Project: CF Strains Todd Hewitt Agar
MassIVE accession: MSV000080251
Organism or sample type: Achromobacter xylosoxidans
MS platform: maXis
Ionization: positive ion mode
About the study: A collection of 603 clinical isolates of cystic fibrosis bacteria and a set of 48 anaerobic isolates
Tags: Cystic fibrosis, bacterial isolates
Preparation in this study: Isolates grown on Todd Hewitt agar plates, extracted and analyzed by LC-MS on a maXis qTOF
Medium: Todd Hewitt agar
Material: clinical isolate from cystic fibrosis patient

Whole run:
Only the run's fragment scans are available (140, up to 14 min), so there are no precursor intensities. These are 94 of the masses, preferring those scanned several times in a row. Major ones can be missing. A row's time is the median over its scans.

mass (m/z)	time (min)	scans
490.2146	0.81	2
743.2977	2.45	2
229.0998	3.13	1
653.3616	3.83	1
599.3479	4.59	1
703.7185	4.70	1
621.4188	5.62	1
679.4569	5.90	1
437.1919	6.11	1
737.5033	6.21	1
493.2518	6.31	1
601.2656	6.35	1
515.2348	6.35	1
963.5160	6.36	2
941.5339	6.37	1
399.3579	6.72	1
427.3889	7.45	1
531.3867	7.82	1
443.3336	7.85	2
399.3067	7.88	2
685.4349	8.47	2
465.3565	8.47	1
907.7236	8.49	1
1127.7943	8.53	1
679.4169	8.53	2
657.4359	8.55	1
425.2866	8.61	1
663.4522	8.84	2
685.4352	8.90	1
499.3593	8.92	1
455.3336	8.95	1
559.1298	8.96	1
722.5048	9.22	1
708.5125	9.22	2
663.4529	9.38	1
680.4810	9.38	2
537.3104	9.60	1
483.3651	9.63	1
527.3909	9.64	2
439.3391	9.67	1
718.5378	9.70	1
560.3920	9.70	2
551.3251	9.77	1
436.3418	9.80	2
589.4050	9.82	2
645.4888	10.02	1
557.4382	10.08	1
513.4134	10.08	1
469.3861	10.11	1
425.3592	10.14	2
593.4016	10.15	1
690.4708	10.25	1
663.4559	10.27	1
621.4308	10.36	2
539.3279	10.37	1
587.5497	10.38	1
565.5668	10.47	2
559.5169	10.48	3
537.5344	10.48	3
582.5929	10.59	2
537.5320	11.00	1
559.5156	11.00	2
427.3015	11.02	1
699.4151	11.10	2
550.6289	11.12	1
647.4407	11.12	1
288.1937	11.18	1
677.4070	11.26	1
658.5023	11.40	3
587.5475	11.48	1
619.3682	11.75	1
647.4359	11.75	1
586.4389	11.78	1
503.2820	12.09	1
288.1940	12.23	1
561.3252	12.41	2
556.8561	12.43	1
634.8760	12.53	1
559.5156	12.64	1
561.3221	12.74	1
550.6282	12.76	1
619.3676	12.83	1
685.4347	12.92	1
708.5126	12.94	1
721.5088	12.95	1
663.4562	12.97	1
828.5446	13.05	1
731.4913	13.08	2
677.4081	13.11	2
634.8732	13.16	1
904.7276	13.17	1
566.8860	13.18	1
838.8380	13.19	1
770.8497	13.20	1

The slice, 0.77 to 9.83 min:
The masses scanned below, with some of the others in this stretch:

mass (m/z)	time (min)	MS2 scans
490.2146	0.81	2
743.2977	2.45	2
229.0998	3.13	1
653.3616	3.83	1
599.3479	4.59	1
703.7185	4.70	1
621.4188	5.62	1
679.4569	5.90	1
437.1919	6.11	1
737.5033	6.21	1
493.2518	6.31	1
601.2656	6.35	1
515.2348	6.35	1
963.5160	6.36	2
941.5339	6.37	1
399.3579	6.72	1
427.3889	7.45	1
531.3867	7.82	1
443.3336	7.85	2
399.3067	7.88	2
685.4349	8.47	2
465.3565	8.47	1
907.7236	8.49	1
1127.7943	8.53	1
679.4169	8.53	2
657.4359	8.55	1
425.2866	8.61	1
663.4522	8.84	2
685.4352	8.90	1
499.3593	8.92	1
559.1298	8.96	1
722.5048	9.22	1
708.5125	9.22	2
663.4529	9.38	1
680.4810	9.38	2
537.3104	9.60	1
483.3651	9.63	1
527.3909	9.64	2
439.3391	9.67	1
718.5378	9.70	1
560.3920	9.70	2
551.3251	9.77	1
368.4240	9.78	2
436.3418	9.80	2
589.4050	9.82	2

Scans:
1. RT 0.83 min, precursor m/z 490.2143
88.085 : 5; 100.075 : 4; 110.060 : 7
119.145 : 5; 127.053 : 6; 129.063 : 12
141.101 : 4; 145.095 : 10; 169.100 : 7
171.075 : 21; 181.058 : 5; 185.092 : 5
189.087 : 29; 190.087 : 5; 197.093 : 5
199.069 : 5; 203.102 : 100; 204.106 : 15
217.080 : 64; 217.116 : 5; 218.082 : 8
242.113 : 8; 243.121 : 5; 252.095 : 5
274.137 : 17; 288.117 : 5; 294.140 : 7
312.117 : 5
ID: Best ion formula, uncertain: C19H32N5O10+.
Fragment ions:
- 312.117 C13H18N3O6+ loss of C6H14N2O4
- 294.140 C9H20N5O6+ loss of C10H12O4
- 288.117 C11H18N3O6+
- 274.137 C11H20N3O5+
- 242.113 C10H16N3O4+
- 203.102 C8H15N2O4+
- 197.093 C9H13N2O3+
- 189.087 C7H13N2O4+
- 185.092 C8H13N2O3+
- 171.075 C7H11N2O3+
- 169.100 C13H13+
- 141.101 C7H13N2O+
- 127.053 C10H7+
- 110.060 C6H8NO+
- 100.075 C5H10NO+

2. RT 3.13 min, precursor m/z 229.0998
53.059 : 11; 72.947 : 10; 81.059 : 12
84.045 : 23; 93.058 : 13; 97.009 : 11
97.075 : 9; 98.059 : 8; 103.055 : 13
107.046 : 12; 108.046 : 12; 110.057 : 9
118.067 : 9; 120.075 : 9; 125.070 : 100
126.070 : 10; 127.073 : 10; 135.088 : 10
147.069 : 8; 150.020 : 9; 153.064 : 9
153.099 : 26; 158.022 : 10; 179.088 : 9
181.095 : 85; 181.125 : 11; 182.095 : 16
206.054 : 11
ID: Ion C10H17N2O2S+, likely [M+H]+ of C10H16N2O2S; structure open. This scan alone may not settle the call.
Fragment ions:
- 181.095 C9H13N2O2+ loss of CH4S
- 125.070 C6H9N2O+ loss of C4H8OS
- 103.055 C8H7+
- 98.059 C5H8NO+ loss of C5H9NOS
- 97.075 C5H9N2+ loss of C5H8O2S
- 97.009 C5H5S+ loss of C5H12N2O2
- 84.045 C4H6NO+ loss of C6H11NOS
Chance of each structure for C10H16N2O2S [M+H]+:
- cyclo(methionylpropyl), CSCCC1NC(=O)C2CCCN2C1=O 0.37
- not listed 0.63

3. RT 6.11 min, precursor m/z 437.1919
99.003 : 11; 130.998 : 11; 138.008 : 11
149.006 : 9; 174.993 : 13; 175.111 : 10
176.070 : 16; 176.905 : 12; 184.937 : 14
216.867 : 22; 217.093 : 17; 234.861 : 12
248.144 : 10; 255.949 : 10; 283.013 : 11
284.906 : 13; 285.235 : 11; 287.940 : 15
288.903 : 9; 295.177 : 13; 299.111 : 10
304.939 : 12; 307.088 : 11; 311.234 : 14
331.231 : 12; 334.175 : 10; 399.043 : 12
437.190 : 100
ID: Best ion formula, uncertain: C24H30NaO6+. Another ion of the same compound would help confirm this. Much of the strong signal is not assigned to this ion.

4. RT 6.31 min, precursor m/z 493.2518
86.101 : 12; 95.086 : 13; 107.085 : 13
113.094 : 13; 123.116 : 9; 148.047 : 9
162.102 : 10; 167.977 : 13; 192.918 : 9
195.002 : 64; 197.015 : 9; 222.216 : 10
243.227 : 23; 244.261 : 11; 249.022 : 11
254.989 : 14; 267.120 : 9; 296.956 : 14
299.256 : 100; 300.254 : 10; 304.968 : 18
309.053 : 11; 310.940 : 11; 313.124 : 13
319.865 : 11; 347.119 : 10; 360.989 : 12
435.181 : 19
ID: Best ion formula, uncertain: C21H43NaO9P+. This scan alone may not settle the call.

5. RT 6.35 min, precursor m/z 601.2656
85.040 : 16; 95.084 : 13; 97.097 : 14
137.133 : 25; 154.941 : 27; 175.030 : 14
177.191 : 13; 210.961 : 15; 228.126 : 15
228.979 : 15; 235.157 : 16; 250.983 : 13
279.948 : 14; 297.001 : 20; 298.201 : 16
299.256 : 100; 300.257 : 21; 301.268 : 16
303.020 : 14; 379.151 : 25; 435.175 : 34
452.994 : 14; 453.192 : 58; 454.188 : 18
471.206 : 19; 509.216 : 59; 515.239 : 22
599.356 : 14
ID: By mass alone: 137.133 C10H17+, 85.040 C3H5N2O+.

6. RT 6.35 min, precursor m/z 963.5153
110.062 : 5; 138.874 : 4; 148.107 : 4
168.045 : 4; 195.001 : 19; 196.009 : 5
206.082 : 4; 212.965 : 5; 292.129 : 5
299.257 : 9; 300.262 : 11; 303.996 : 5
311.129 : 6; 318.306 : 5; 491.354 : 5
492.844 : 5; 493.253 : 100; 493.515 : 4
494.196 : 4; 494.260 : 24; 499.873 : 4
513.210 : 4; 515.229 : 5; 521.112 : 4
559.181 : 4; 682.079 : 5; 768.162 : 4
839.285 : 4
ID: A weak lead: LPG 15:0, C21H43O9P, [2M+Na]+. Another ion of the same compound would help confirm this.
Fragment ions:
- 299.257 C18H35O3+
- 195.001 C3H9NaO6P+

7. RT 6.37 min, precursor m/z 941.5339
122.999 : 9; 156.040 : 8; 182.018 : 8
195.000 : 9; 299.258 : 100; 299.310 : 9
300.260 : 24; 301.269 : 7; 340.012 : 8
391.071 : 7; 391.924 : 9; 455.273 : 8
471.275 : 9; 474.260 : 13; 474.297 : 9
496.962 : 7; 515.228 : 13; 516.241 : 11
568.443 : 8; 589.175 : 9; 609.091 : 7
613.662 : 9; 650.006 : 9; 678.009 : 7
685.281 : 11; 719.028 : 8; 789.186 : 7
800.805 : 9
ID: Appears at about the same time as scan 6, and the two masses fit one molecule, C21H43O9P, as [2M+Na]+ there and [2M+H]+ here. A weak lead: LPG 15:0, C21H43O9P, [2M+H]+. Another ion of the same compound would help confirm this.
Fragment ions:
- 299.258 C18H35O3+

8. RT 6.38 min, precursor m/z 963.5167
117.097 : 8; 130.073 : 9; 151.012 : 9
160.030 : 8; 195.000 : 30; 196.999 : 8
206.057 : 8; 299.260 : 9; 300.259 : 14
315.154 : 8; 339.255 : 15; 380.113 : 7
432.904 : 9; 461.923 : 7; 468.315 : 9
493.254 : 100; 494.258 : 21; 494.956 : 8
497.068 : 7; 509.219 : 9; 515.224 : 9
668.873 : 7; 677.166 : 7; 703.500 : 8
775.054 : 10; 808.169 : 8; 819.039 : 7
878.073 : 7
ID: A weak lead: LPG 15:0, C21H43O9P, [2M+Na]+. Another ion of the same compound would help confirm this.
Fragment ions:
- 151.012 C2H9NaO4P+

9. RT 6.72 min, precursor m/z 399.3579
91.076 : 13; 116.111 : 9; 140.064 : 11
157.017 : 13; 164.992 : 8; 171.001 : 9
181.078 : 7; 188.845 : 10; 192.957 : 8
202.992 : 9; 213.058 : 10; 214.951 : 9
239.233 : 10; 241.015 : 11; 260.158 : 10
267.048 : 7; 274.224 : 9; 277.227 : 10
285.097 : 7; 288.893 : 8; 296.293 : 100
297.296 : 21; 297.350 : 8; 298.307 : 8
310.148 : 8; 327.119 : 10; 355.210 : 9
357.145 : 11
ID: Ion C23H47N2O3+, likely [M+H]+ of C23H46N2O3; structure open. Class: Carboxylic acids and derivatives.
Fragment ions:
- 298.307 C19H40NO+ loss of C4H7NO2
- 297.350 C21H45+ loss of C2H2N2O3
- 296.293 C19H38NO+ loss of C4H9NO2
- 91.076 C4H11O2+
Chance of each structure for C23H46N2O3 [M+H]+:
- pendecamaine, CCCCCCCCCCCCCCCC(=O)NCCC[N+](C)(C)CC(=O)[O-] 0.47
- not listed 0.53

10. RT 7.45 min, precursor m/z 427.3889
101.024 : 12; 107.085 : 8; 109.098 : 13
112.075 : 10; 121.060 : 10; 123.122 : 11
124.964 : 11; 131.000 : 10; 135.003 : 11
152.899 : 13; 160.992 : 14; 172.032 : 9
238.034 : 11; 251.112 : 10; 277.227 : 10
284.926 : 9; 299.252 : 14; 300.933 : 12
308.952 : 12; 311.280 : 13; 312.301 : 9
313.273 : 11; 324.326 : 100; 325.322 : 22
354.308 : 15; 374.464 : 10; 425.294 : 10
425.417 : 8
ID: Best ion formula, uncertain: C25H51N2O3+.
Fragment ions:
- 325.322 C20H41N2O+ loss of C5H10O2
- 324.326 C21H42NO+ loss of C4H9NO2
- 313.273 C19H37O3+ loss of C6H14N2
- 121.060 C3H9N2O3+
- 112.075 C6H10NO+
- 107.085 C8H11+
Chance of each structure for C25H50N2O3 [M+H]+:
- carboxymethyl-dimethyl-[3-(octadecanoylamino)propyl]azanium, CCCCCCCCCCCCCCCCCC(=O)NCCC[N+](C)(C)CC(=O)[O-] 0.38
- CC(C)CCCCCCCCCCCCCCC(=O)NCCC[N+](C)(C)CC(=O)[O-] 0.05
- not listed 0.57

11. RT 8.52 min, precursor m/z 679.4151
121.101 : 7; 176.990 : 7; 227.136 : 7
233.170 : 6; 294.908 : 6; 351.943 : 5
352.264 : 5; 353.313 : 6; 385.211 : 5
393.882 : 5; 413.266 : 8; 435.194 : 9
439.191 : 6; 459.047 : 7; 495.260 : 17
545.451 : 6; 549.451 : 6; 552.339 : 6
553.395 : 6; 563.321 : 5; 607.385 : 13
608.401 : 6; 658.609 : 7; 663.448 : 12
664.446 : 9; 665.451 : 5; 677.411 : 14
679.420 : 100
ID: Best ion formula, uncertain: C39H60NaO8+. Another ion of the same compound would help confirm this.

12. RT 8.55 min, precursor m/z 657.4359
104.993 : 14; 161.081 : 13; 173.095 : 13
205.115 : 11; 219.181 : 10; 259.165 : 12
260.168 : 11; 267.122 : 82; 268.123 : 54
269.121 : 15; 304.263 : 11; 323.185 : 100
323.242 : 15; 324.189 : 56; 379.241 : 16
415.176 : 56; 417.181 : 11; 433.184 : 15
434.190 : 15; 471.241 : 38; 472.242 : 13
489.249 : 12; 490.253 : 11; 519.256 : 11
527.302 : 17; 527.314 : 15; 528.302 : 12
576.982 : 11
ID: Ion C39H61O8+, likely [M+H]+ of C39H60O8; structure open. This scan alone may not settle the call.
Fragment ions:
- 527.302 C31H43O7+ loss of C8H18O
- 489.249 C27H37O8+ loss of C12H24
- 433.184 C23H29O8+
- 415.176 C23H27O7+
- 323.242 C16H35O6+
- 323.185 C18H27O5+
- 269.121 C10H21O8+
- 267.122 C14H19O5+
- 173.095 C12H13O+
- 161.081 C7H13O4+
Chance of each structure for C39H60O8 [M+H]+:
- CC(C)(C)c1cc(CCC(=O)OCC(CO)(CO)COC(=O)CCc2cc(C(C)(C)C)c(O)c(C(C)(C)C)c2)cc(C(C)(C)C)c1O 0.24
- CC(C)(C)c1cc(CCC(=O)OCC(C)(COC(=O)CCc2cc(C(C)(C)C)c(O)c(C(C)(C)C)c2)C(O)O)cc(C(C)(C)C)c1O 0.07
- CC(C)(C)c1cc(CCC(=O)OCOCCCOCOC(=O)CCc2cc(C(C)(C)C)c(O)c(C(C)(C)C)c2)cc(C(C)(C)C)c1O 0.03
- not listed 0.66

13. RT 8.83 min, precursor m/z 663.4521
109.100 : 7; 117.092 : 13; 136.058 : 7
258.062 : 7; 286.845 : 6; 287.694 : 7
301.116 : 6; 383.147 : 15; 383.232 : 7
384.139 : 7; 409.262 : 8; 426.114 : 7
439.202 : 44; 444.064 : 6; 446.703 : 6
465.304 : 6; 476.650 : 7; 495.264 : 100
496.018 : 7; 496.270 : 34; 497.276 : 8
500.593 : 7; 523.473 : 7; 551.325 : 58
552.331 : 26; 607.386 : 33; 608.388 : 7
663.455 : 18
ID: [M+H]+ of C42H63O4P. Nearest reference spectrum Tris(2,4-di-tert-butylphenyl)phosphate, CC(C)(C)c1ccc(OP(=O)(Oc2ccc(C(C)(C)C)cc2C(C)(C)C)Oc2ccc(C(C)(C)C)cc2C(C)(C)C)c(C(C)(C)C)c1; the fit is partial, so an isomer is as likely. (Organic acids and derivatives / Organic phosphoric acids and derivatives).
Fragment ions:
- 663.455 C42H64O4P+ precursor
- 551.325 C34H48O4P+ loss of C8H16
- 495.264 C30H40O4P+ loss of C12H24
- 439.202 C26H32O4P+

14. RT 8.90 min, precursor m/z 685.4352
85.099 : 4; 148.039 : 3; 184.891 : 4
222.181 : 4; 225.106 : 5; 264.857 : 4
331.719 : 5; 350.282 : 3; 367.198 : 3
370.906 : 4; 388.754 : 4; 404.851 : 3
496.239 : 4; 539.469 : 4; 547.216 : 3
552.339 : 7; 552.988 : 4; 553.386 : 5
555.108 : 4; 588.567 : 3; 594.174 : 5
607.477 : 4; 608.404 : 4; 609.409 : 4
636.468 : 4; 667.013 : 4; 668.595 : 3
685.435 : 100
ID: Elutes with scan 13, and together they fit one molecule, C42H63O4P, as [M+H]+ there and [M+Na]+ here. The ion is then C42H63NaO4P+.

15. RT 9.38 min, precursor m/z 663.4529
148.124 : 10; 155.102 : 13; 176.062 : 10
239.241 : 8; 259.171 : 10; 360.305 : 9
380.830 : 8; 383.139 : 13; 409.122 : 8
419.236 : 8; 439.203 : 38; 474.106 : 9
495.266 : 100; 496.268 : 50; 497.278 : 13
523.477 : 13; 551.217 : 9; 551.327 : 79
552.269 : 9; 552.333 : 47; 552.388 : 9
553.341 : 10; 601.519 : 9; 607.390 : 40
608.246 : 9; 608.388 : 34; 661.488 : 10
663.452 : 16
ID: Level 3: C42H63O4P | [M+H]+ | Tris(2,4-di-tert-butylphenyl)phosphate or isomer | CC(C)(C)c1ccc(OP(=O)(Oc2ccc(C(C)(C)C)cc2C(C)(C)C)Oc2ccc(C(C)(C)C)cc2C(C)(C)C)c(C(C)(C)C)c1. Compound class: Organic acids and derivatives > Organic phosphoric acids and derivatives.
Fragment ions:
- 663.452 C42H64O4P+ precursor
- 607.390 C38H56O4P+ loss of C4H8
- 551.327 C34H48O4P+ loss of C8H16
- 497.278 C30H42O4P+ loss of C12H22
- 495.266 C30H40O4P+ loss of C12H24
- 439.203 C26H32O4P+
- 383.139 C22H24O4P+

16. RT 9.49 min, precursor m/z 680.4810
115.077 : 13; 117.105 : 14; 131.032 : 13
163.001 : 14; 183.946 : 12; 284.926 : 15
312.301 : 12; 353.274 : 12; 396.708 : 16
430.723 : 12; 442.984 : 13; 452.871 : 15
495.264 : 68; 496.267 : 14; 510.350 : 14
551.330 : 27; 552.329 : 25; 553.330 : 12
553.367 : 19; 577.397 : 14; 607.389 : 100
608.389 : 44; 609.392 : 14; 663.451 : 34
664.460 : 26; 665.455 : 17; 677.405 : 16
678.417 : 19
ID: Comes out with scan 15, and the two masses fit one molecule, C42H63O4P, as [M+H]+ there and [M+NH4]+ here. That would make the ion C42H67NO4P+.
Fragment ions:
- 663.451 C42H64O4P+ loss of NH3
- 608.389 C37H55NO4P+ loss of C5H12
- 607.389 C38H56O4P+ loss of C4H11N
- 551.330 C34H48O4P+ loss of C8H19N
- 495.264 C30H40O4P+ loss of C12H27N

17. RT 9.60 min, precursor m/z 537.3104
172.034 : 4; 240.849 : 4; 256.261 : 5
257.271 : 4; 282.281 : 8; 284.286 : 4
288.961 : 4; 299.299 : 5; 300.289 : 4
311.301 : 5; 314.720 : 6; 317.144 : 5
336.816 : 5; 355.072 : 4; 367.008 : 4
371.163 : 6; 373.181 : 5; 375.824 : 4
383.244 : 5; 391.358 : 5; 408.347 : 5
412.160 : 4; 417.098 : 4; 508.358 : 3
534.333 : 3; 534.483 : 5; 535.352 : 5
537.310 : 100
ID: Best ion formula, uncertain: C31H47NaO4P+. Another ion of the same compound would help confirm this.

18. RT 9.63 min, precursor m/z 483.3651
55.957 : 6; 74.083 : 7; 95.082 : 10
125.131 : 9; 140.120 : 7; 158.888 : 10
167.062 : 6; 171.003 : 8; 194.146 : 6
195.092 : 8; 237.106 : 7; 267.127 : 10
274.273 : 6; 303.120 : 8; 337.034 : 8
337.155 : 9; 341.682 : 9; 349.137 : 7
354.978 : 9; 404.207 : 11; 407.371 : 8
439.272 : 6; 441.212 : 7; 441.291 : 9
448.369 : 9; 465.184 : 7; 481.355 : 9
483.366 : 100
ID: Best ion formula, uncertain: C26H52NaO6+. Another ion of the same compound would help confirm this.

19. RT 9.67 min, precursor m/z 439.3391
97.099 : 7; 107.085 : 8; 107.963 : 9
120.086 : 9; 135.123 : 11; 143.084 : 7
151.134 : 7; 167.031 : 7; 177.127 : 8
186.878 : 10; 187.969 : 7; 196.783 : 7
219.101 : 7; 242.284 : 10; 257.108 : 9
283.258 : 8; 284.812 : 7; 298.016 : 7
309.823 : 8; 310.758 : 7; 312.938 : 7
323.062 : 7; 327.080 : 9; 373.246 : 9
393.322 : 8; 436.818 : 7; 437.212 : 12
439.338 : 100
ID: Best ion formula, uncertain: C24H48NaO5+. Another ion of the same compound would help confirm this.

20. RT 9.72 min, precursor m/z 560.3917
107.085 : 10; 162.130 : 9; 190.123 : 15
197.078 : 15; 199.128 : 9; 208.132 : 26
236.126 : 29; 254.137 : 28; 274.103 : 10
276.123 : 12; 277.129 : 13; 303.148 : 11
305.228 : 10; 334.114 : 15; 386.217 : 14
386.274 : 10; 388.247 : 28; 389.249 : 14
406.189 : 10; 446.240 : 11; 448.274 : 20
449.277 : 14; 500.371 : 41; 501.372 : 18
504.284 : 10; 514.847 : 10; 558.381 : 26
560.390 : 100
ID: Ion C31H55NNaO6+, likely [M+Na]+ of C31H55NO6; structure open. This scan alone may not settle the call.
Fragment ions:
- 560.390 C31H55NNaO6+ precursor
- 388.247 C21H35NNaO4+ loss of C10H20O2
- 276.123 C15H18NO4+
- 274.103 C13H17NNaO4+
- 197.078 C8H14NaO4+
- 190.123 C12H16NO+
- 107.085 C8H11+

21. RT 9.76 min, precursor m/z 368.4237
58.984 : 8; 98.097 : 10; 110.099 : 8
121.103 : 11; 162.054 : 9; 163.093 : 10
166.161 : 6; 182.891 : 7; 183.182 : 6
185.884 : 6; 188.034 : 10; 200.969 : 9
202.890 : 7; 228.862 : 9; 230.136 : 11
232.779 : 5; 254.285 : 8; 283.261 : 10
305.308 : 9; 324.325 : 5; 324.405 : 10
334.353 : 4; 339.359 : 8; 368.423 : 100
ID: Best ion formula, uncertain: C25H54N+. This scan alone may not settle the call.

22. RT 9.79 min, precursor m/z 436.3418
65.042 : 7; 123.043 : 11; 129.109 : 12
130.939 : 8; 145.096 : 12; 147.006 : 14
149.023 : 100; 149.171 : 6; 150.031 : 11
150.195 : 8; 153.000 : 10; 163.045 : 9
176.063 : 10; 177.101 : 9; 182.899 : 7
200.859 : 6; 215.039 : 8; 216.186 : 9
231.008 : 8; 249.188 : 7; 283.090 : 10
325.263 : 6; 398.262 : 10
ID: Best ion formula, uncertain: C26H46NO4+. Class: Benzene and substituted derivatives.
Fragment ions:
- 149.023 C8H5O3+
- 123.043 C7H7O2+

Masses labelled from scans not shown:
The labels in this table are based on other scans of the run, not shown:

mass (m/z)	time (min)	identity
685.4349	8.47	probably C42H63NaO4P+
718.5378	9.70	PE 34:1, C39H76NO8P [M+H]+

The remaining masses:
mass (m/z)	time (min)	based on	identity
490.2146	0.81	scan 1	tentatively C19H32N5O10+
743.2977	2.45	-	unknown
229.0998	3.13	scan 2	probably C10H16N2O2S [M+H]+
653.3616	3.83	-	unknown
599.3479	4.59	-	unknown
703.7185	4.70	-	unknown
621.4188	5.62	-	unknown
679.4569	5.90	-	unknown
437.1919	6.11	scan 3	tentatively C24H30NaO6+ (the spectrum may be mixed)
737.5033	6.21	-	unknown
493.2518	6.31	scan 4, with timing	probably [M+Na]+ of the molecule that gives 941.5339 (tentatively LPG 15:0)
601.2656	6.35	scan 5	unknown
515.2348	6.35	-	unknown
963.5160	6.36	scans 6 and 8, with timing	probably [2M+Na]+ of the molecule that gives 941.5339 (tentatively LPG 15:0)
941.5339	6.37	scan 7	tentatively LPG 15:0, C21H43O9P [2M+H]+
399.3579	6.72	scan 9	probably C23H46N2O3 [M+H]+
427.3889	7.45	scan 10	tentatively C25H51N2O3+
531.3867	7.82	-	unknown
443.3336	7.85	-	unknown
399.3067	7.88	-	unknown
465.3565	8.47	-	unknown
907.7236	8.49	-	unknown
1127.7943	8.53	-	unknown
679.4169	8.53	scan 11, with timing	probably [M+Na]+ of the molecule that gives 657.4359 (C39H60O8)
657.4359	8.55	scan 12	probably C39H60O8 [M+H]+
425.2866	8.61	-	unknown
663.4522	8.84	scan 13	tentatively Tris(2,4-di-tert-butylphenyl)phosphate or an isomer, C42H63O4P [M+H]+, usually a lab contaminant
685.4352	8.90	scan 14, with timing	probably [M+Na]+ of the molecule that gives 663.4522 (tentatively Tris(2,4-di-tert-butylphenyl)phosphate or an isomer), usually a lab contaminant
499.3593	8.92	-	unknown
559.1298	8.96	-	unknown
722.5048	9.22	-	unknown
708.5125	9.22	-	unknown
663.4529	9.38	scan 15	tentatively Tris(2,4-di-tert-butylphenyl)phosphate or an isomer, C42H63O4P [M+H]+, usually a lab contaminant
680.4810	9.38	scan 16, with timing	probably [M+NH4]+ of the molecule that gives 663.4529 (tentatively Tris(2,4-di-tert-butylphenyl)phosphate or an isomer), usually a lab contaminant
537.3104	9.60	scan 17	tentatively C31H47NaO4P+
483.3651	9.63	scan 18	tentatively C26H52NaO6+
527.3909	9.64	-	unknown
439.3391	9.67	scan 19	tentatively C24H48NaO5+
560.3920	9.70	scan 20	probably C31H55NO6 [M+Na]+
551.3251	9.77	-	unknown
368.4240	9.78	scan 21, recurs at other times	tentatively C25H54N+ (perhaps background, or a peak's tail)
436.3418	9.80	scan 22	tentatively C26H46NO4+
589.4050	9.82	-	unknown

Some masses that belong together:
- At 6.37 min, 3 masses probably come from one molecule, tentatively LPG 15:0 (C21H43O9P): 941.5339 [2M+H]+, 493.2518 [M+Na]+ and 963.5160 [2M+Na]+.
- At 8.55 min, 2 masses probably come from one molecule, C39H60O8: 657.4359 [M+H]+ and 679.4169 [M+Na]+.
- At 8.84 min, 2 masses probably come from one molecule, tentatively Tris(2,4-di-tert-butylphenyl)phosphate or an isomer (C42H63O4P), usually a lab contaminant: 663.4522 [M+H]+ and 685.4352 [M+Na]+.
- At 9.38 min, 2 masses probably come from one molecule, tentatively Tris(2,4-di-tert-butylphenyl)phosphate or an isomer (C42H63O4P), usually a lab contaminant: 663.4529 [M+H]+ and 680.4810 [M+NH4]+.